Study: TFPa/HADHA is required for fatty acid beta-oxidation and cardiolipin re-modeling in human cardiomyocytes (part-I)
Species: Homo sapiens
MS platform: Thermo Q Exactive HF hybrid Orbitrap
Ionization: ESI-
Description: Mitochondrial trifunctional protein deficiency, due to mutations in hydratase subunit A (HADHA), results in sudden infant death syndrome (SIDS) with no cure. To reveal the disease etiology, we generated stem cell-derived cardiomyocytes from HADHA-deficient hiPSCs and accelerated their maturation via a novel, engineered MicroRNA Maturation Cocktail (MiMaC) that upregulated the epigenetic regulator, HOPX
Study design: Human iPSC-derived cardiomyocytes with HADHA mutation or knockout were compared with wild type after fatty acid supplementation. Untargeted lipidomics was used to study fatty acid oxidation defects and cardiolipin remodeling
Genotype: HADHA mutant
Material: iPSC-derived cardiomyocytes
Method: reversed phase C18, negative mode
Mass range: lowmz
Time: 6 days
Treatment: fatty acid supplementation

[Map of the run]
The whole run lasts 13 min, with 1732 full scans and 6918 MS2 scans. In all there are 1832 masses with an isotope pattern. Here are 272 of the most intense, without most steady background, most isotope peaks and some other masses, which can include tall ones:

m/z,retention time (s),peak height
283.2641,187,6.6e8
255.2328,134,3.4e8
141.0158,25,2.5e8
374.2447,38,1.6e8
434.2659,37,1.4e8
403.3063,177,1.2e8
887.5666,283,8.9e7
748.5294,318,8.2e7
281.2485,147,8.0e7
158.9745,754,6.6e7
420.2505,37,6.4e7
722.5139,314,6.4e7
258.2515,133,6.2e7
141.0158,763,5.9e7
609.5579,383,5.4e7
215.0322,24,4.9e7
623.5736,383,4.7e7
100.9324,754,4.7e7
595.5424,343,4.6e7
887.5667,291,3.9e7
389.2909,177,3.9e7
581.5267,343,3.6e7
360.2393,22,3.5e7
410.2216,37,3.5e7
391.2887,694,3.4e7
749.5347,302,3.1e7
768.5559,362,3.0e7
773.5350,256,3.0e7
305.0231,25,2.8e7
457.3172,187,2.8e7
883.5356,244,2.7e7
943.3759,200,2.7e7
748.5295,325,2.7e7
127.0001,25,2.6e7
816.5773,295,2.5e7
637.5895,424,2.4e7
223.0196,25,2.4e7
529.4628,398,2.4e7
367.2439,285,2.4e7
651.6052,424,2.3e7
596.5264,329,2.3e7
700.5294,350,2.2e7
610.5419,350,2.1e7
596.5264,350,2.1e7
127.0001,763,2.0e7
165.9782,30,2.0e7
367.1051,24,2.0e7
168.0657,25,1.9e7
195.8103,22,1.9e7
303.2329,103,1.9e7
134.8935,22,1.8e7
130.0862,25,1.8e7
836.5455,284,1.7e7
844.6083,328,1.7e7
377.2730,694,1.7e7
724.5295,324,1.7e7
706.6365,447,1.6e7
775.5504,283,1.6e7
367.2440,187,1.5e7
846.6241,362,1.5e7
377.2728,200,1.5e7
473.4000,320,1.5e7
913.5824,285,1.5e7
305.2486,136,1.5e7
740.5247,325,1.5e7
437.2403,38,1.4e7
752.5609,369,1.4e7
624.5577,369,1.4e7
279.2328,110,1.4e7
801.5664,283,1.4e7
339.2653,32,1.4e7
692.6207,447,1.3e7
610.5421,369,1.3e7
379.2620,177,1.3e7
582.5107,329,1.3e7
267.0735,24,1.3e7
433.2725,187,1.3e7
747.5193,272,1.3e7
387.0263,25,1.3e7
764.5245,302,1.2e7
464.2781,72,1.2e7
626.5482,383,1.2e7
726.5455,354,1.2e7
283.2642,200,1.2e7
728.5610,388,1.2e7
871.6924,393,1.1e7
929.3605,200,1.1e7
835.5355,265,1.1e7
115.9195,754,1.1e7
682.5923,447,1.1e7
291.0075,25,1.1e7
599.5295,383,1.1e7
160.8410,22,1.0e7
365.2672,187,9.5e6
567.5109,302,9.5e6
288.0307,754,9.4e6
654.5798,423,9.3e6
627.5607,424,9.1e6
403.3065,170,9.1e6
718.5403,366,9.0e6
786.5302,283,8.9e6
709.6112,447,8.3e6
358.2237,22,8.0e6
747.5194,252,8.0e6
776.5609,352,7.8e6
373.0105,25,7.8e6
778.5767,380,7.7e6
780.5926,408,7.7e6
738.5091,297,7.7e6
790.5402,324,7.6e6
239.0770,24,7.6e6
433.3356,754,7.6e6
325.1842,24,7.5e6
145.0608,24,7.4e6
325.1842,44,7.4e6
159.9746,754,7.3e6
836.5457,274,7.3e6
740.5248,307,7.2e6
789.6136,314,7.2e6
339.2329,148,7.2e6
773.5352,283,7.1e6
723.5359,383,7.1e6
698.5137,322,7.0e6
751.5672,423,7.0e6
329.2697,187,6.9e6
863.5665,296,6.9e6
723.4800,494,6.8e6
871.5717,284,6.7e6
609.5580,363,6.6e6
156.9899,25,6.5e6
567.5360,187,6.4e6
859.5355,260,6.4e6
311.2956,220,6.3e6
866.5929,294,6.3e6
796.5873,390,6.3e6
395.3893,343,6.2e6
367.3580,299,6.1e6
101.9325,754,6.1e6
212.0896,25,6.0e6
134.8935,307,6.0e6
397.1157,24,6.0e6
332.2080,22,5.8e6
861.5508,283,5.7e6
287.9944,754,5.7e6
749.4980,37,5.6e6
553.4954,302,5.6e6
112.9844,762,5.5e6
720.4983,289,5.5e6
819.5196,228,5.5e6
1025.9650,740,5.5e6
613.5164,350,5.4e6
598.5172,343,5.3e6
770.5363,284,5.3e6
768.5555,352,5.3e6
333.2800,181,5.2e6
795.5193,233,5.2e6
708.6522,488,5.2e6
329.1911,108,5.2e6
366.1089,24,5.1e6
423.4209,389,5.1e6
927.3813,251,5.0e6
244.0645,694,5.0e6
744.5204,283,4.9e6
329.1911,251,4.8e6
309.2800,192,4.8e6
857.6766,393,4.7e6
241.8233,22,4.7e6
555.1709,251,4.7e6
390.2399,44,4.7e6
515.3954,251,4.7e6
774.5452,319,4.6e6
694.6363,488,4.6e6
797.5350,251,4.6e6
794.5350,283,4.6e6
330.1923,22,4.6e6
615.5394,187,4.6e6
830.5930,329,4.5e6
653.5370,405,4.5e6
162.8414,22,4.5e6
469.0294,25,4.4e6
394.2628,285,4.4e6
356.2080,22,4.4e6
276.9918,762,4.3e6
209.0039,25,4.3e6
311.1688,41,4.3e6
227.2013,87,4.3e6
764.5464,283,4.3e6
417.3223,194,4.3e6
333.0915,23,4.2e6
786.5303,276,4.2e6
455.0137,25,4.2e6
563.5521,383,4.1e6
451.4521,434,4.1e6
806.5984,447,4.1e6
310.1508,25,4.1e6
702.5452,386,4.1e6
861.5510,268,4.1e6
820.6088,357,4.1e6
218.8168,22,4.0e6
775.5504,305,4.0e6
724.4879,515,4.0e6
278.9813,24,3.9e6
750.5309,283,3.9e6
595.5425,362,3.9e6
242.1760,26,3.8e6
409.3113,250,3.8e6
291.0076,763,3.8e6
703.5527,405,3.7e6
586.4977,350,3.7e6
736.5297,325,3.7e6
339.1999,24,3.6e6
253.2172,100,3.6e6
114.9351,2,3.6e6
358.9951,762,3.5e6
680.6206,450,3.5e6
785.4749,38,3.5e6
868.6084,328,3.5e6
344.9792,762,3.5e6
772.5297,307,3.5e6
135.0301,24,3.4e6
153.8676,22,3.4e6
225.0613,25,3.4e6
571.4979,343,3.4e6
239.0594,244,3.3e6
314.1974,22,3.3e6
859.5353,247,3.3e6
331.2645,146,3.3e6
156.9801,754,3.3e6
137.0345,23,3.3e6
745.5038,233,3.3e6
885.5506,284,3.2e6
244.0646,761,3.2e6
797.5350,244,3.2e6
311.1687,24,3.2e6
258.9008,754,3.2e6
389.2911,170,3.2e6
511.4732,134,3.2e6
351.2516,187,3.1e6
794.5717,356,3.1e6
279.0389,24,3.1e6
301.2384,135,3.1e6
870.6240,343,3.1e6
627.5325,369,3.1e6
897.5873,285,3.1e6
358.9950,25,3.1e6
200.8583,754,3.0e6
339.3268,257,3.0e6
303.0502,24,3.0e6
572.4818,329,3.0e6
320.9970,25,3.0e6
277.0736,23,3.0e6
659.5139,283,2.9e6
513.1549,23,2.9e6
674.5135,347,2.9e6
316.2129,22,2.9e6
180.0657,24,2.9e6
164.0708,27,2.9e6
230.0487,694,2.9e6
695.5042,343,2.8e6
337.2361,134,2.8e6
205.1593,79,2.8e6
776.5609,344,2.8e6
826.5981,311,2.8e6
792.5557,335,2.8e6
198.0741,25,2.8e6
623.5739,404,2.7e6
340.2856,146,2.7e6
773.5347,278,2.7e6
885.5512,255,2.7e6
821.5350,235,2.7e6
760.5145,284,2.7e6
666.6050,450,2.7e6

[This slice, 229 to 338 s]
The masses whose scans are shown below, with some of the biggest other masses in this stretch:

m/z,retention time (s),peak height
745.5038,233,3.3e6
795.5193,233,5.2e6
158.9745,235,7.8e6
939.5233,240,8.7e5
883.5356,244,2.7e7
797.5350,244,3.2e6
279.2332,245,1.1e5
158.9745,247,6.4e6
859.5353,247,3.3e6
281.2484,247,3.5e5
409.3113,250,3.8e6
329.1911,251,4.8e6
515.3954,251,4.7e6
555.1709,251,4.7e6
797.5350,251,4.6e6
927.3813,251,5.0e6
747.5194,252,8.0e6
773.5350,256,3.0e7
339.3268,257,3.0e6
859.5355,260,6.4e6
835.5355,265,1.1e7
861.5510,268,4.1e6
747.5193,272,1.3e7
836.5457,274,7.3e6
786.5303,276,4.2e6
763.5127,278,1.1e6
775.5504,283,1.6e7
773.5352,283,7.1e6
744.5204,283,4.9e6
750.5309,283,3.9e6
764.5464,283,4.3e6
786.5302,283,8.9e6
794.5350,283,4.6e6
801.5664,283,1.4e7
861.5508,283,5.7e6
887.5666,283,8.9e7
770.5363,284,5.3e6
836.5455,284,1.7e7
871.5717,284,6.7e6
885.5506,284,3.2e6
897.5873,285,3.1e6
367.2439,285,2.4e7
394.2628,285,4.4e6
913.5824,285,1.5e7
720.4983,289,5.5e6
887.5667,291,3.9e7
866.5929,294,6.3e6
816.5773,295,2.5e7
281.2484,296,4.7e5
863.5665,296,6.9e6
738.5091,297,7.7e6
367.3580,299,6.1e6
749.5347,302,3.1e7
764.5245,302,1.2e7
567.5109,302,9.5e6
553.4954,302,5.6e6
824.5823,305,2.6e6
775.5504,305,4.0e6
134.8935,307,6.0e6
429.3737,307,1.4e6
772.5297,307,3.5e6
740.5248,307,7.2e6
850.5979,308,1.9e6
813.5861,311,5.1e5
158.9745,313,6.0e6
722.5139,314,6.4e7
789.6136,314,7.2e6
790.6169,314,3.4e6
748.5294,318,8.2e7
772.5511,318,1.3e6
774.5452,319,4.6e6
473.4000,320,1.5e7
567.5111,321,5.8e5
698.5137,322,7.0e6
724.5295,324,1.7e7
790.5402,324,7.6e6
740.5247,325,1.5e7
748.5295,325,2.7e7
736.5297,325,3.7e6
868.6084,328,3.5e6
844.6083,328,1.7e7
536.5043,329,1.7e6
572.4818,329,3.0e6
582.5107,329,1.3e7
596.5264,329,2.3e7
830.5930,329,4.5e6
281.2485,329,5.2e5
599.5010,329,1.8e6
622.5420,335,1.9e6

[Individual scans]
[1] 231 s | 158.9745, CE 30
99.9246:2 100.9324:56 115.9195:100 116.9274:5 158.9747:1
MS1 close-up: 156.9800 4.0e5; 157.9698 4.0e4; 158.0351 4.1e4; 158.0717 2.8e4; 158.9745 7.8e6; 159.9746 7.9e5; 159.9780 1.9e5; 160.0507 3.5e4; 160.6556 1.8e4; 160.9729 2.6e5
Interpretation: Likely inorganic or metal-containing ion. (p = 0.80)

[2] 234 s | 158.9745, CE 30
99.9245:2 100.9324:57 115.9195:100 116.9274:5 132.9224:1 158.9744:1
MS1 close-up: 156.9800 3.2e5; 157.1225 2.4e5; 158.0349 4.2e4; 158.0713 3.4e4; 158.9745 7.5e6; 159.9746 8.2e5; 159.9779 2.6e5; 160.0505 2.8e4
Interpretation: Likely inorganic or metal-containing ion. (p = 0.80)

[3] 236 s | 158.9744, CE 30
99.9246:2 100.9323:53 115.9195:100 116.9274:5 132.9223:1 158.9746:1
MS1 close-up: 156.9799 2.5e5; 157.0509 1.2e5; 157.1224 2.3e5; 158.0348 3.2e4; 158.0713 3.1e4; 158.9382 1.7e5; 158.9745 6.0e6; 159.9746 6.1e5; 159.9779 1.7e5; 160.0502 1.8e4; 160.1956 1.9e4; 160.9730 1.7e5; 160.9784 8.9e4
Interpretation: Likely inorganic or metal-containing ion. (p = 0.80)

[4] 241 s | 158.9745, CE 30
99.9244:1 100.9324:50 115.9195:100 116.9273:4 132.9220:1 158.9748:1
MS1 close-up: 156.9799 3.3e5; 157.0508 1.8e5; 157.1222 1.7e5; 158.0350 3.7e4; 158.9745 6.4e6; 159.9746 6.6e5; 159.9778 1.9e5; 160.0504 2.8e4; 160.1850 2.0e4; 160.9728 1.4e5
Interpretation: Likely inorganic or metal-containing ion. (p = 0.80)

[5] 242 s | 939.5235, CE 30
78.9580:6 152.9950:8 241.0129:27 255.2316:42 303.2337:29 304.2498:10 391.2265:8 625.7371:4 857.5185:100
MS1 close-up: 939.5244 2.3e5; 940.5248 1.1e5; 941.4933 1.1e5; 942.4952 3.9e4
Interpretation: Tentative composition C47H81NaO15P-. This ion alone may not settle the call. (p = 0.51).
Fragment ions: 78.9580: O3P- | 303.2337: C20H31O2- | 857.5185: C45H78O13P- (C2H3NaO2 lost)

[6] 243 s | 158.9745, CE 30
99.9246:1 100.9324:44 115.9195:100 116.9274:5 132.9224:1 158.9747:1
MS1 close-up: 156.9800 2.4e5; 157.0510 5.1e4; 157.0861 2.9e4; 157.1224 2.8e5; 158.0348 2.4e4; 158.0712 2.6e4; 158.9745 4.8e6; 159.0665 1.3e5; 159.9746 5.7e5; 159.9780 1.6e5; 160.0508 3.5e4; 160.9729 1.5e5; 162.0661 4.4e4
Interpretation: Likely inorganic or metal-containing ion. (p = 0.80)

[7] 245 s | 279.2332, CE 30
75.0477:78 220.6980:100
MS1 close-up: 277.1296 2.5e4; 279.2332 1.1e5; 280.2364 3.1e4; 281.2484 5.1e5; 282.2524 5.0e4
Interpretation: Composition C18H31O2-; not identified further. May be an in-source fragment. Much of the strong signal is not assigned to this ion.

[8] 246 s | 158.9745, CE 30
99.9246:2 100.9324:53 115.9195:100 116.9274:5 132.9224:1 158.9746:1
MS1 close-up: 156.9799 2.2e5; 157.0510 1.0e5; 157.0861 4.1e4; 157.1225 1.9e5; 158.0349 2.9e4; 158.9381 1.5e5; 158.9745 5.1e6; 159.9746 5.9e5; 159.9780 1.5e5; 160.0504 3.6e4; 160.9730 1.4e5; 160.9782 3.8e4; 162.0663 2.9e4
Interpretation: Likely inorganic or metal-containing ion. (p = 0.80)

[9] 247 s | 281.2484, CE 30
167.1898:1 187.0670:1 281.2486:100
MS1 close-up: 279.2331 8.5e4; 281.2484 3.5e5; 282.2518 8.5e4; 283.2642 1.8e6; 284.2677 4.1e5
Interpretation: Composition C18H33O2-; not identified further. May be an in-source fragment.

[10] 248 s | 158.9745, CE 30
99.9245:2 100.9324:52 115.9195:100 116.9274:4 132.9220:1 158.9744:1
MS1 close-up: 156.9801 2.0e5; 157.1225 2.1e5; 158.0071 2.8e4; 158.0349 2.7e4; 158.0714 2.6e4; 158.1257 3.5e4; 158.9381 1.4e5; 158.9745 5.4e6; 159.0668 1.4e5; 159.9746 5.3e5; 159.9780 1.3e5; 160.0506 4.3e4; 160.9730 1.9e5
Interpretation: Likely inorganic or metal-containing ion. (p = 0.80)

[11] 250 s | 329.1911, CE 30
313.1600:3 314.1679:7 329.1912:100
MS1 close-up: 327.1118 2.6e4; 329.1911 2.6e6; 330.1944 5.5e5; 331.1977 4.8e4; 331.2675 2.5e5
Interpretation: Tentatively 2,4-Bis(1-methyl-1-phenylethyl)phenol, CC(C)(c1ccccc1)c1ccc(O)c(C(C)(C)c2ccccc2)c1 (C24H26O, [M-H]-). This scan alone may not settle the call. (p = 0.60).
Fragment ions: 313.1600: C23H21O- (CH4 lost) | 314.1679: C23H22O-• | 329.1912: C24H25O- precursor
Candidates for C24H26O [M-H]-, with the chance of each: 2,4-Bis(1-methyl-1-phenylethyl)phenol, CC(C)(c1ccccc1)c1ccc(O)c(C(C)(C)c2ccccc2)c1 (60%) | none of these (40%)

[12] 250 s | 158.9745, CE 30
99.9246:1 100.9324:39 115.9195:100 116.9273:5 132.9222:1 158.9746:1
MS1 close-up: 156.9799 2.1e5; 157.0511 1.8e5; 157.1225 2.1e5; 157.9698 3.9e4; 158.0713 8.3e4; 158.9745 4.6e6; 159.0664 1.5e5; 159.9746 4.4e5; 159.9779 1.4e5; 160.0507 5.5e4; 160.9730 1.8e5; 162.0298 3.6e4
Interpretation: Likely inorganic or metal-containing ion. (p = 0.80)

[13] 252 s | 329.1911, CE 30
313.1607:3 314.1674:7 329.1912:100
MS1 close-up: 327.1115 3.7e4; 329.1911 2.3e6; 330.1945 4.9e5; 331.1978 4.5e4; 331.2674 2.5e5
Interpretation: Tentatively 2,4-Bis(1-methyl-1-phenylethyl)phenol, CC(C)(c1ccccc1)c1ccc(O)c(C(C)(C)c2ccccc2)c1 (C24H26O, [M-H]-). This scan alone may not settle the call. (p = 0.60).
Fragment ions: 314.1674: C23H22O-• | 329.1912: C24H25O- precursor
Candidates for C24H26O [M-H]-, with the chance of each: 2,4-Bis(1-methyl-1-phenylethyl)phenol, CC(C)(c1ccccc1)c1ccc(O)c(C(C)(C)c2ccccc2)c1 (60%) | none of these (40%)

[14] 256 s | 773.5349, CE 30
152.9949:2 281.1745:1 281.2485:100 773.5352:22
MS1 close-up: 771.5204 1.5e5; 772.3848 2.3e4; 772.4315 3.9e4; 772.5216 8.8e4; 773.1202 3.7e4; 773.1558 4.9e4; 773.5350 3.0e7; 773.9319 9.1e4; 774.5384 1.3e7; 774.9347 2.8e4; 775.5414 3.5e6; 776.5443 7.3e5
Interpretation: Likely formula C42H79O10P ([M-H]-, ion C42H78O10P-). (p = 0.75).
Fragment ions: 281.2485: C18H33O2- | 773.5352: C42H78O10P- precursor

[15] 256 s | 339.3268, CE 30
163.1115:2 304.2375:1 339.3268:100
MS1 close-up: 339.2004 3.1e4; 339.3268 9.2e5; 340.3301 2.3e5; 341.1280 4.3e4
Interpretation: Tentative composition C22H43O2-. May be an in-source fragment.

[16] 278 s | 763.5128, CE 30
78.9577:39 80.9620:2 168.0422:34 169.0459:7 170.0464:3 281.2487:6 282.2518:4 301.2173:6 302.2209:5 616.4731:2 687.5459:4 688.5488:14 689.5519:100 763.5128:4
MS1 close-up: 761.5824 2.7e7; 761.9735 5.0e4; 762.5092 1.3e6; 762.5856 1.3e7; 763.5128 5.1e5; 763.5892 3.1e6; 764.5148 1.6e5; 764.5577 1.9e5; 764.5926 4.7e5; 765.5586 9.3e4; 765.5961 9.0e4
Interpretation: Tentative composition C43H73NO8P-. The selected precursor is its M+1 isotope peak. The spectrum may be mixed.

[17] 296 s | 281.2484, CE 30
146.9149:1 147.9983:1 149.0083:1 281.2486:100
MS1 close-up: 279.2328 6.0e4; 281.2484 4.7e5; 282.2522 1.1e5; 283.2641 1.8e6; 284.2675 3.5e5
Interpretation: Composition C18H33O2-; not identified further. May be an in-source fragment.

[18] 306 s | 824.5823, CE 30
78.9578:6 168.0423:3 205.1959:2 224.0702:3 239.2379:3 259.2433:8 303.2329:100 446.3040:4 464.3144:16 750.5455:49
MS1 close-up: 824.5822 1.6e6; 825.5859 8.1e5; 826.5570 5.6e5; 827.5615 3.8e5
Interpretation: Tentatively the lipid PC O-36:5 (C44H80NO7P, [M+CH3COO]-). (p = 0.57).
Fragment ions: 259.2433: C19H31- | 303.2329: C20H31O2- | 446.3040: C23H45NO5P- | 464.3144: C23H47NO6P- | 750.5455: C43H77NO7P- (C3H6O2 lost)

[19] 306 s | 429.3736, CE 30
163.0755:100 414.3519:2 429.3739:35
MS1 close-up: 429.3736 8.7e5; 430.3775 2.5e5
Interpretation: Likely alpha-Tocopherol, Cc1c(C)c2c(c(C)c1O)CCC(C)(CCCC(C)CCCC(C)CCCC(C)C)O2 or a close isomer (C29H50O2, [M-H]-). (p = 0.76). Likely class: Prenol lipids. This scan alone may not settle the call.
Fragment ions: 163.0755: C10H11O2- | 429.3739: C29H49O2- precursor
Candidates for C29H50O2 [M-H]-, with the chance of each: alpha-Tocopherol, Cc1c(C)c2c(c(C)c1O)CCC(C)(CCCC(C)CCCC(C)CCCC(C)C)O2 (28%) | Cc1c(C)c2c(c(C)c1O)CCC(C)(CCCC(C)CC(C)CCCCCC(C)C)O2 (10%) | CCC(CCCC(C)CCCC(C)C)CCC1(C)CCc2c(C)c(O)c(C)c(C)c2O1 (5%) | CCCCCCC(C)CCCC(C)CCCC1(C)CCc2c(C)c(O)c(C)c(C)c2O1 (5%) | CCc1c(O)cc(C)c2c1CCC(C)(CCCC(C)CCCC(C)CCCC(C)C)O2 (4%) | none of these (48%)

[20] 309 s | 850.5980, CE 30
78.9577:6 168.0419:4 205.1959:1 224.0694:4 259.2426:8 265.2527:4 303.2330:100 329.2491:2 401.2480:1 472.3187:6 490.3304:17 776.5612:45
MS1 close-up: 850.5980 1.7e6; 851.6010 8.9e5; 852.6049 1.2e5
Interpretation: Tentatively the lipid PC O-38:6 (C46H82NO7P, [M+CH3COO]-). (p = 0.58).
Fragment ions: 259.2426: C19H31- | 303.2330: C20H31O2- | 472.3187: C25H47NO5P- | 490.3304: C25H49NO6P- | 776.5612: C45H79NO7P- (C3H6O2 lost)

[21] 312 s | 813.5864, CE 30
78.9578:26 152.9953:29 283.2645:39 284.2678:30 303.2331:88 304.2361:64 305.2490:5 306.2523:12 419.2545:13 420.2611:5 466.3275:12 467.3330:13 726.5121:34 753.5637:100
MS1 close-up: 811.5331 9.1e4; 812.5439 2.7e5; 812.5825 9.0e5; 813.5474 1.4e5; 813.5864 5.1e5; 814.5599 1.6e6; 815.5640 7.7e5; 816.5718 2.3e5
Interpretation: Composition C45H83NO9P-; not identified further. The selected precursor is its M+1 isotope peak.

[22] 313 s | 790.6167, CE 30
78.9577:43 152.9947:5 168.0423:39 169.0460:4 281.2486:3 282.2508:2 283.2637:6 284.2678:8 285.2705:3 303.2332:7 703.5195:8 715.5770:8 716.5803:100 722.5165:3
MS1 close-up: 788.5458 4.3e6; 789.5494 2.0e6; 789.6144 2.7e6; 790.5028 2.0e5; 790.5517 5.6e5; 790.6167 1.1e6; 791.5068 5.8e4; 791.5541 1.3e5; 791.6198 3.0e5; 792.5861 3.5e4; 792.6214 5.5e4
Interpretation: Composition C43H86N2O8P-; not identified further. The selected precursor is its M+1 isotope peak.

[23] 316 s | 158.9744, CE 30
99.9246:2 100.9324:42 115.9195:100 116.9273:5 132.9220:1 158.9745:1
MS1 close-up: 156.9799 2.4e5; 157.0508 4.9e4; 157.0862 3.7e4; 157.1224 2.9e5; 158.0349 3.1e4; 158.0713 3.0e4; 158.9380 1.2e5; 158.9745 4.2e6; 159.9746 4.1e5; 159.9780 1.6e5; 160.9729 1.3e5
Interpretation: Likely inorganic or metal-containing ion. (p = 0.80)

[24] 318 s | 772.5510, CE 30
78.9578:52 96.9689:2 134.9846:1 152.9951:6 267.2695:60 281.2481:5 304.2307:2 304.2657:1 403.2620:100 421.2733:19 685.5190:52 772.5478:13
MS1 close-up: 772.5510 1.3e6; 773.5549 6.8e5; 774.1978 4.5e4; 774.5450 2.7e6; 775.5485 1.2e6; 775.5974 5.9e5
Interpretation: Tentatively the lipid PS O-36:2 (C42H80NO9P, [M-H]-). (p = 0.55).
Fragment ions: 152.9951: C3H6O5P- | 267.2695: C18H35O- | 281.2481: C18H33O2- | 403.2620: C21H40O5P- | 421.2733: C21H42O6P- | 685.5190: C39H74O7P- (C3H5NO2 lost) | 772.5478: C42H79NO9P- precursor

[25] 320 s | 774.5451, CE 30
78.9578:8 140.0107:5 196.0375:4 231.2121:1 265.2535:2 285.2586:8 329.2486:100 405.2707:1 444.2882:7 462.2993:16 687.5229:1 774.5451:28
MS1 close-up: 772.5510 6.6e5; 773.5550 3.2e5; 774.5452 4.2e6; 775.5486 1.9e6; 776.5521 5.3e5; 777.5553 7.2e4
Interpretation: Tentatively the lipid PE O-40:7 (C45H78NO7P, [M-H]-). (p = 0.54).
Fragment ions: 196.0375: C5H11NO5P- | 285.2586: C21H33- | 329.2486: C22H33O2- | 444.2882: C23H43NO5P- | 462.2993: C23H45NO6P- | 774.5451: C45H77NO7P- precursor

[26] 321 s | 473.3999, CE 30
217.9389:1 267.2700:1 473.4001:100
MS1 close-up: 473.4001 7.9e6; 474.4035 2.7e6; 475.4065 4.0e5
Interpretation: Composition C31H53O3-; not identified further. This scan alone may not settle the call. (p = 0.95).
Fragment ions: 267.2700: C18H35O- | 473.4001: C31H53O3- precursor

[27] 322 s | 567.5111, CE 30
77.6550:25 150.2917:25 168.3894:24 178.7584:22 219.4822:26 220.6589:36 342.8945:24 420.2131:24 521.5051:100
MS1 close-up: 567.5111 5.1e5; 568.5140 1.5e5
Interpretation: Tentative composition C34H67N2O4-. Much of the strong signal is not assigned to this ion.

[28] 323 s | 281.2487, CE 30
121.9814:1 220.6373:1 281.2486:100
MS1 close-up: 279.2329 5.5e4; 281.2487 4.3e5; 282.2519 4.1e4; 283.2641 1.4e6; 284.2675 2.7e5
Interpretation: Composition C18H33O2-; not identified further. May be an in-source fragment.

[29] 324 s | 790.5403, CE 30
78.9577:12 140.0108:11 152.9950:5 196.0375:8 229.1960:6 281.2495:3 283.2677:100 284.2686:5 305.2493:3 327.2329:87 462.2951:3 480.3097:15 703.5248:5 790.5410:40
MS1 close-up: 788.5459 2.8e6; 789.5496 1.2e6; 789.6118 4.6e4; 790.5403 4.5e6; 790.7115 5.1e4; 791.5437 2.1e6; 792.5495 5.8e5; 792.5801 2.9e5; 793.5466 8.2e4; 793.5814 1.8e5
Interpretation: Composition C45H77NO8P-; not identified further. (p = 1.00). Likely class: Glycerophospholipids.
Fragment ions: 140.0108: C2H7NO4P- | 152.9950: C3H6O5P- | 196.0375: C5H11NO5P- | 229.1960: C17H25- | 327.2329: C22H31O2- | 480.3097: C23H47NO7P- | 790.5410: C45H77NO8P- precursor

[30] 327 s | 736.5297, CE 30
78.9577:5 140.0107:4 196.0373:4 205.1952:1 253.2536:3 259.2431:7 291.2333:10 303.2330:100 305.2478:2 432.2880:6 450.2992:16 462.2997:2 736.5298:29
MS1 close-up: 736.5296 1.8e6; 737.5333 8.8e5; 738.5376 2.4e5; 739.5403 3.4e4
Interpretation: Tentative composition C42H75NO7P-.
Fragment ions: 196.0373: C5H11NO5P- | 259.2431: C19H31- | 291.2333: C19H31O2- | 303.2330: C20H31O2- | 432.2880: C22H43NO5P- | 450.2992: C22H45NO6P- | 736.5298: C42H75NO7P- precursor

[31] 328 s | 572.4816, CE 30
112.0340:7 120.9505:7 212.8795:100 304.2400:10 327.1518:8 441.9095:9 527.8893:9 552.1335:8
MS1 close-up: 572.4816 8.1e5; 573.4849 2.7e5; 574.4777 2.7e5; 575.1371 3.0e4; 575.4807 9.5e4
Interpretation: Composition C34H67ClNO3-; not identified further. This ion alone may not settle the call. Much of the strong signal is not assigned to this ion.

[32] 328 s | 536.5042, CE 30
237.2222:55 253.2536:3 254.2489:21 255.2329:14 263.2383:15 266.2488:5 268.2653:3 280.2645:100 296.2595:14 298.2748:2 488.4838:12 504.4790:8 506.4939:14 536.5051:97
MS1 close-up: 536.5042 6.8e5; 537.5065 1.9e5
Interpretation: Appears at about the same time as scan 31, and together they fit one molecule, C34H67NO3, as [M+Cl]- there and [M-H]- here. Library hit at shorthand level: Cer 34:1;O2 | C34H67NO3 | [M-H]-.
Fragment ions: 237.2222: C16H29O- | 254.2489: C16H32NO- | 255.2329: C16H31O2- | 263.2383: C18H31O- | 280.2645: C18H34NO- | 296.2595: C18H34NO2- | 488.4838: C33H62NO- (CH4O2 lost) | 504.4790: C33H62NO2- (CH4O lost) | 506.4939: C33H64NO2- (CH2O lost) | 536.5051: C34H66NO3- precursor

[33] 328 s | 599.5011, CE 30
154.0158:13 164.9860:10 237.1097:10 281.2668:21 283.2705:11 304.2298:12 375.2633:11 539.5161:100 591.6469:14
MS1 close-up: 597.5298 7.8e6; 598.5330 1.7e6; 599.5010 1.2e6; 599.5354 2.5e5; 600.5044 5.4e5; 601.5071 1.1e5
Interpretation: Appears at about the same time as scan 32, and together they fit one molecule, C34H67NO3, as [M-H]- there and [M+NO3]- here. Without that clue: Likely inorganic or metal-containing ion. This scan alone may not settle the call. (p = 0.78)

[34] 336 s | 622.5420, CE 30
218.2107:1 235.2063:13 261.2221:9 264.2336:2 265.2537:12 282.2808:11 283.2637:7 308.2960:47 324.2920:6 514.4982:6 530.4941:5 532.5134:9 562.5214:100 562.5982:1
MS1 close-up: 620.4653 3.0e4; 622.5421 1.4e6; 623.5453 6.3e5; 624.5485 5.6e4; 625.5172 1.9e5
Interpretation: Tentatively the lipid Cer 36:2;O2 (C36H69NO3, [M+CH3COO]-). (p = 0.65).
Fragment ions: 235.2063: C16H27O- | 261.2221: C18H29O- | 265.2537: C18H33O- | 282.2808: C18H36NO- | 283.2637: C18H35O2- | 308.2960: C20H38NO- | 514.4982: C35H64NO- (C3H8O4 lost) | 530.4941: C35H64NO2- (C3H8O3 lost) | 562.5214: C36H68NO3- (C2H4O2 lost)

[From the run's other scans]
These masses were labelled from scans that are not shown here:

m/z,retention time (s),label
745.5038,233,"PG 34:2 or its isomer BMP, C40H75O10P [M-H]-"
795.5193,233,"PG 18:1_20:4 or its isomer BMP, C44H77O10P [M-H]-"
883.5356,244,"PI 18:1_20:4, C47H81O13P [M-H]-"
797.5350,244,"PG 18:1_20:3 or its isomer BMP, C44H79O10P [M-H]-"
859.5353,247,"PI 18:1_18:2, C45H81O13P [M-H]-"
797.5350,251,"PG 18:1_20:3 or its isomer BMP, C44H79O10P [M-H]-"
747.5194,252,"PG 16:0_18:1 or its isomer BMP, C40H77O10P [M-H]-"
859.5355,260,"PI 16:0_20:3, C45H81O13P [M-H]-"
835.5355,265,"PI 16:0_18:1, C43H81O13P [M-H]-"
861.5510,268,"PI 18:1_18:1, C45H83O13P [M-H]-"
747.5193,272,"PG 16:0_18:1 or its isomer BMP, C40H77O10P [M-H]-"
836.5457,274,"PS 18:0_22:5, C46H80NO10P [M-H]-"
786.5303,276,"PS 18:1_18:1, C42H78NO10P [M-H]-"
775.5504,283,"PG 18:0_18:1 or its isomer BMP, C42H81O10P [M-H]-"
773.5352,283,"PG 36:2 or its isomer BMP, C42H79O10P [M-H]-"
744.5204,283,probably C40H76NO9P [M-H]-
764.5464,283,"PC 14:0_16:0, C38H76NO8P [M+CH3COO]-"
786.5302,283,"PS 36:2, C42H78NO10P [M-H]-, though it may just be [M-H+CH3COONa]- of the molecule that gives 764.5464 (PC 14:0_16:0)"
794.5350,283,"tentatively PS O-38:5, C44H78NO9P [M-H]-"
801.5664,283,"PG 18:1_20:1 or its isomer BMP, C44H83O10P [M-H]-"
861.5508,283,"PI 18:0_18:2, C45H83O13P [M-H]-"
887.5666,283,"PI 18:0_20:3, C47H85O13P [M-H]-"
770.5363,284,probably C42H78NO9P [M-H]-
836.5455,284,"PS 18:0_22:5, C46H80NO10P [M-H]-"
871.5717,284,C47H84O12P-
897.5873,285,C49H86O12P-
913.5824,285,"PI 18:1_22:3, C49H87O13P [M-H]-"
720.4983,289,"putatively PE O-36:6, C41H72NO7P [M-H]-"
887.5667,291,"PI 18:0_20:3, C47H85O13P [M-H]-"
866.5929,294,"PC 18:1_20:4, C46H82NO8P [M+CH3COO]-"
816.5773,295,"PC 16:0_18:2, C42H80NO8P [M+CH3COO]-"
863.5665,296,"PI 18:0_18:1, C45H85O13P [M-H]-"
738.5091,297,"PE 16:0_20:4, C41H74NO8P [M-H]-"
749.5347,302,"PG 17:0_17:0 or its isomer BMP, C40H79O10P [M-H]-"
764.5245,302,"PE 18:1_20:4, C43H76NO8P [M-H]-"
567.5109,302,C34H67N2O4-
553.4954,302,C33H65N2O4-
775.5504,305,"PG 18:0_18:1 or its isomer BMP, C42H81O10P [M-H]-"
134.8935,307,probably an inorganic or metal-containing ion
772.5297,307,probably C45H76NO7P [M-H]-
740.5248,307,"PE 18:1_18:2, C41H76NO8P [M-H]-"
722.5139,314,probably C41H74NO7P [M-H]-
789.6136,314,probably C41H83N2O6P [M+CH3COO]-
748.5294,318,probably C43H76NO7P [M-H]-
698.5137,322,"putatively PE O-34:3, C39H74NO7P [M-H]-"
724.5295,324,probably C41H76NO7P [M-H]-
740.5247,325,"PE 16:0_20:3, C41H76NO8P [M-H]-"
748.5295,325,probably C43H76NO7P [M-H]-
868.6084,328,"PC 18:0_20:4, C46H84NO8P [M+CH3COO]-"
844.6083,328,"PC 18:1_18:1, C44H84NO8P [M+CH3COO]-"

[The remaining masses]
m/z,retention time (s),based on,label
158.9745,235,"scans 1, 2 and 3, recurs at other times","probably an inorganic or metal-containing ion (perhaps background, or a peak's tail)"
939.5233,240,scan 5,tentatively C47H81NaO15P-
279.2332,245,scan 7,probably C18H31O2- (the spectrum may be mixed)
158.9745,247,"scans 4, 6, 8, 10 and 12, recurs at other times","probably an inorganic or metal-containing ion (perhaps background, or a peak's tail)"
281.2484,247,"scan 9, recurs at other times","probably C18H33O2- (perhaps background, or a peak's tail)"
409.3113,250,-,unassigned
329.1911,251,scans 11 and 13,"tentatively 2,4-Bis(1-methyl-1-phenylethyl)phenol, C24H26O [M-H]-"
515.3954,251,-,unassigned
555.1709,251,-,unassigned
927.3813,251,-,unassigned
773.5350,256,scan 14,probably C42H79O10P [M-H]-
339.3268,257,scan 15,tentatively C22H43O2-
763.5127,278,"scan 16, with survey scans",probably an isotope peak of 762.5093
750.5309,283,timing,probably [M+HCOO]- of the molecule that gives 764.5464 (PC 14:0_16:0)
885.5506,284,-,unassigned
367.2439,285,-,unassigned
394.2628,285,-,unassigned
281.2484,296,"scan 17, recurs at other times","probably C18H33O2- (perhaps background, or a peak's tail)"
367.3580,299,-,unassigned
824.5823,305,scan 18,"tentatively PC O-36:5, C44H80NO7P [M+CH3COO]-"
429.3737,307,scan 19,"likely alpha-Tocopherol or an isomer, C29H50O2 [M-H]-"
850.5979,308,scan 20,"tentatively PC O-38:6, C46H82NO7P [M+CH3COO]-"
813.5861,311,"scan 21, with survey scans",probably an isotope peak of 812.5828
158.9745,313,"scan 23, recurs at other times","probably an inorganic or metal-containing ion (perhaps background, or a peak's tail)"
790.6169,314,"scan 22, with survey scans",probably an isotope peak of 789.6136
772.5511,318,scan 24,"tentatively PS O-36:2, C42H80NO9P [M-H]-"
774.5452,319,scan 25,"tentatively PE O-40:7, C45H78NO7P [M-H]-"
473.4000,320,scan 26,probably C31H53O3-
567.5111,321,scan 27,tentatively C34H67N2O4- (the spectrum may be mixed)
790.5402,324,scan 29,C45H77NO8P-
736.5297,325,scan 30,tentatively C42H75NO7P-
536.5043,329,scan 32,"putatively Cer 34:1;O2, C34H67NO3 [M-H]-"
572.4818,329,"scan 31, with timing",probably [M+Cl]- of the molecule that gives 536.5043 (putatively Cer 34:1;O2)
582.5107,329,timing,probably [M+HCOO]- of the molecule that gives 536.5043 (putatively Cer 34:1;O2)
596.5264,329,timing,probably [M+CH3COO]- of the molecule that gives 536.5043 (putatively Cer 34:1;O2)
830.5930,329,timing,probably [M+HCOO]- of the molecule that gives 844.6083 (PC 18:1_18:1)
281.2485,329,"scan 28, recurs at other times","probably C18H33O2- (perhaps background, or a peak's tail)"
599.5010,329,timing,probably [M+NO3]- of the molecule that gives 536.5043 (putatively Cer 34:1;O2)
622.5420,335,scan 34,"tentatively Cer 36:2;O2, C36H69NO3 [M+CH3COO]-"

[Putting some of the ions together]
- At 283 s, 2 masses probably come from one molecule, PC 14:0_16:0 (C38H76NO8P): 764.5464 [M+CH3COO]- and 750.5309 [M+HCOO]-.
- At 328 s, 2 masses probably come from one molecule, PC 18:1_18:1 (C44H84NO8P): 844.6083 [M+CH3COO]- and 830.5930 [M+HCOO]-.
- At 329 s, 5 masses probably come from one molecule, putatively Cer 34:1;O2 (C34H67NO3): 536.5043 [M-H]-, 582.5107 [M+HCOO]-, 596.5264 [M+CH3COO]-, 572.4818 [M+Cl]- and 599.5010 [M+NO3]-.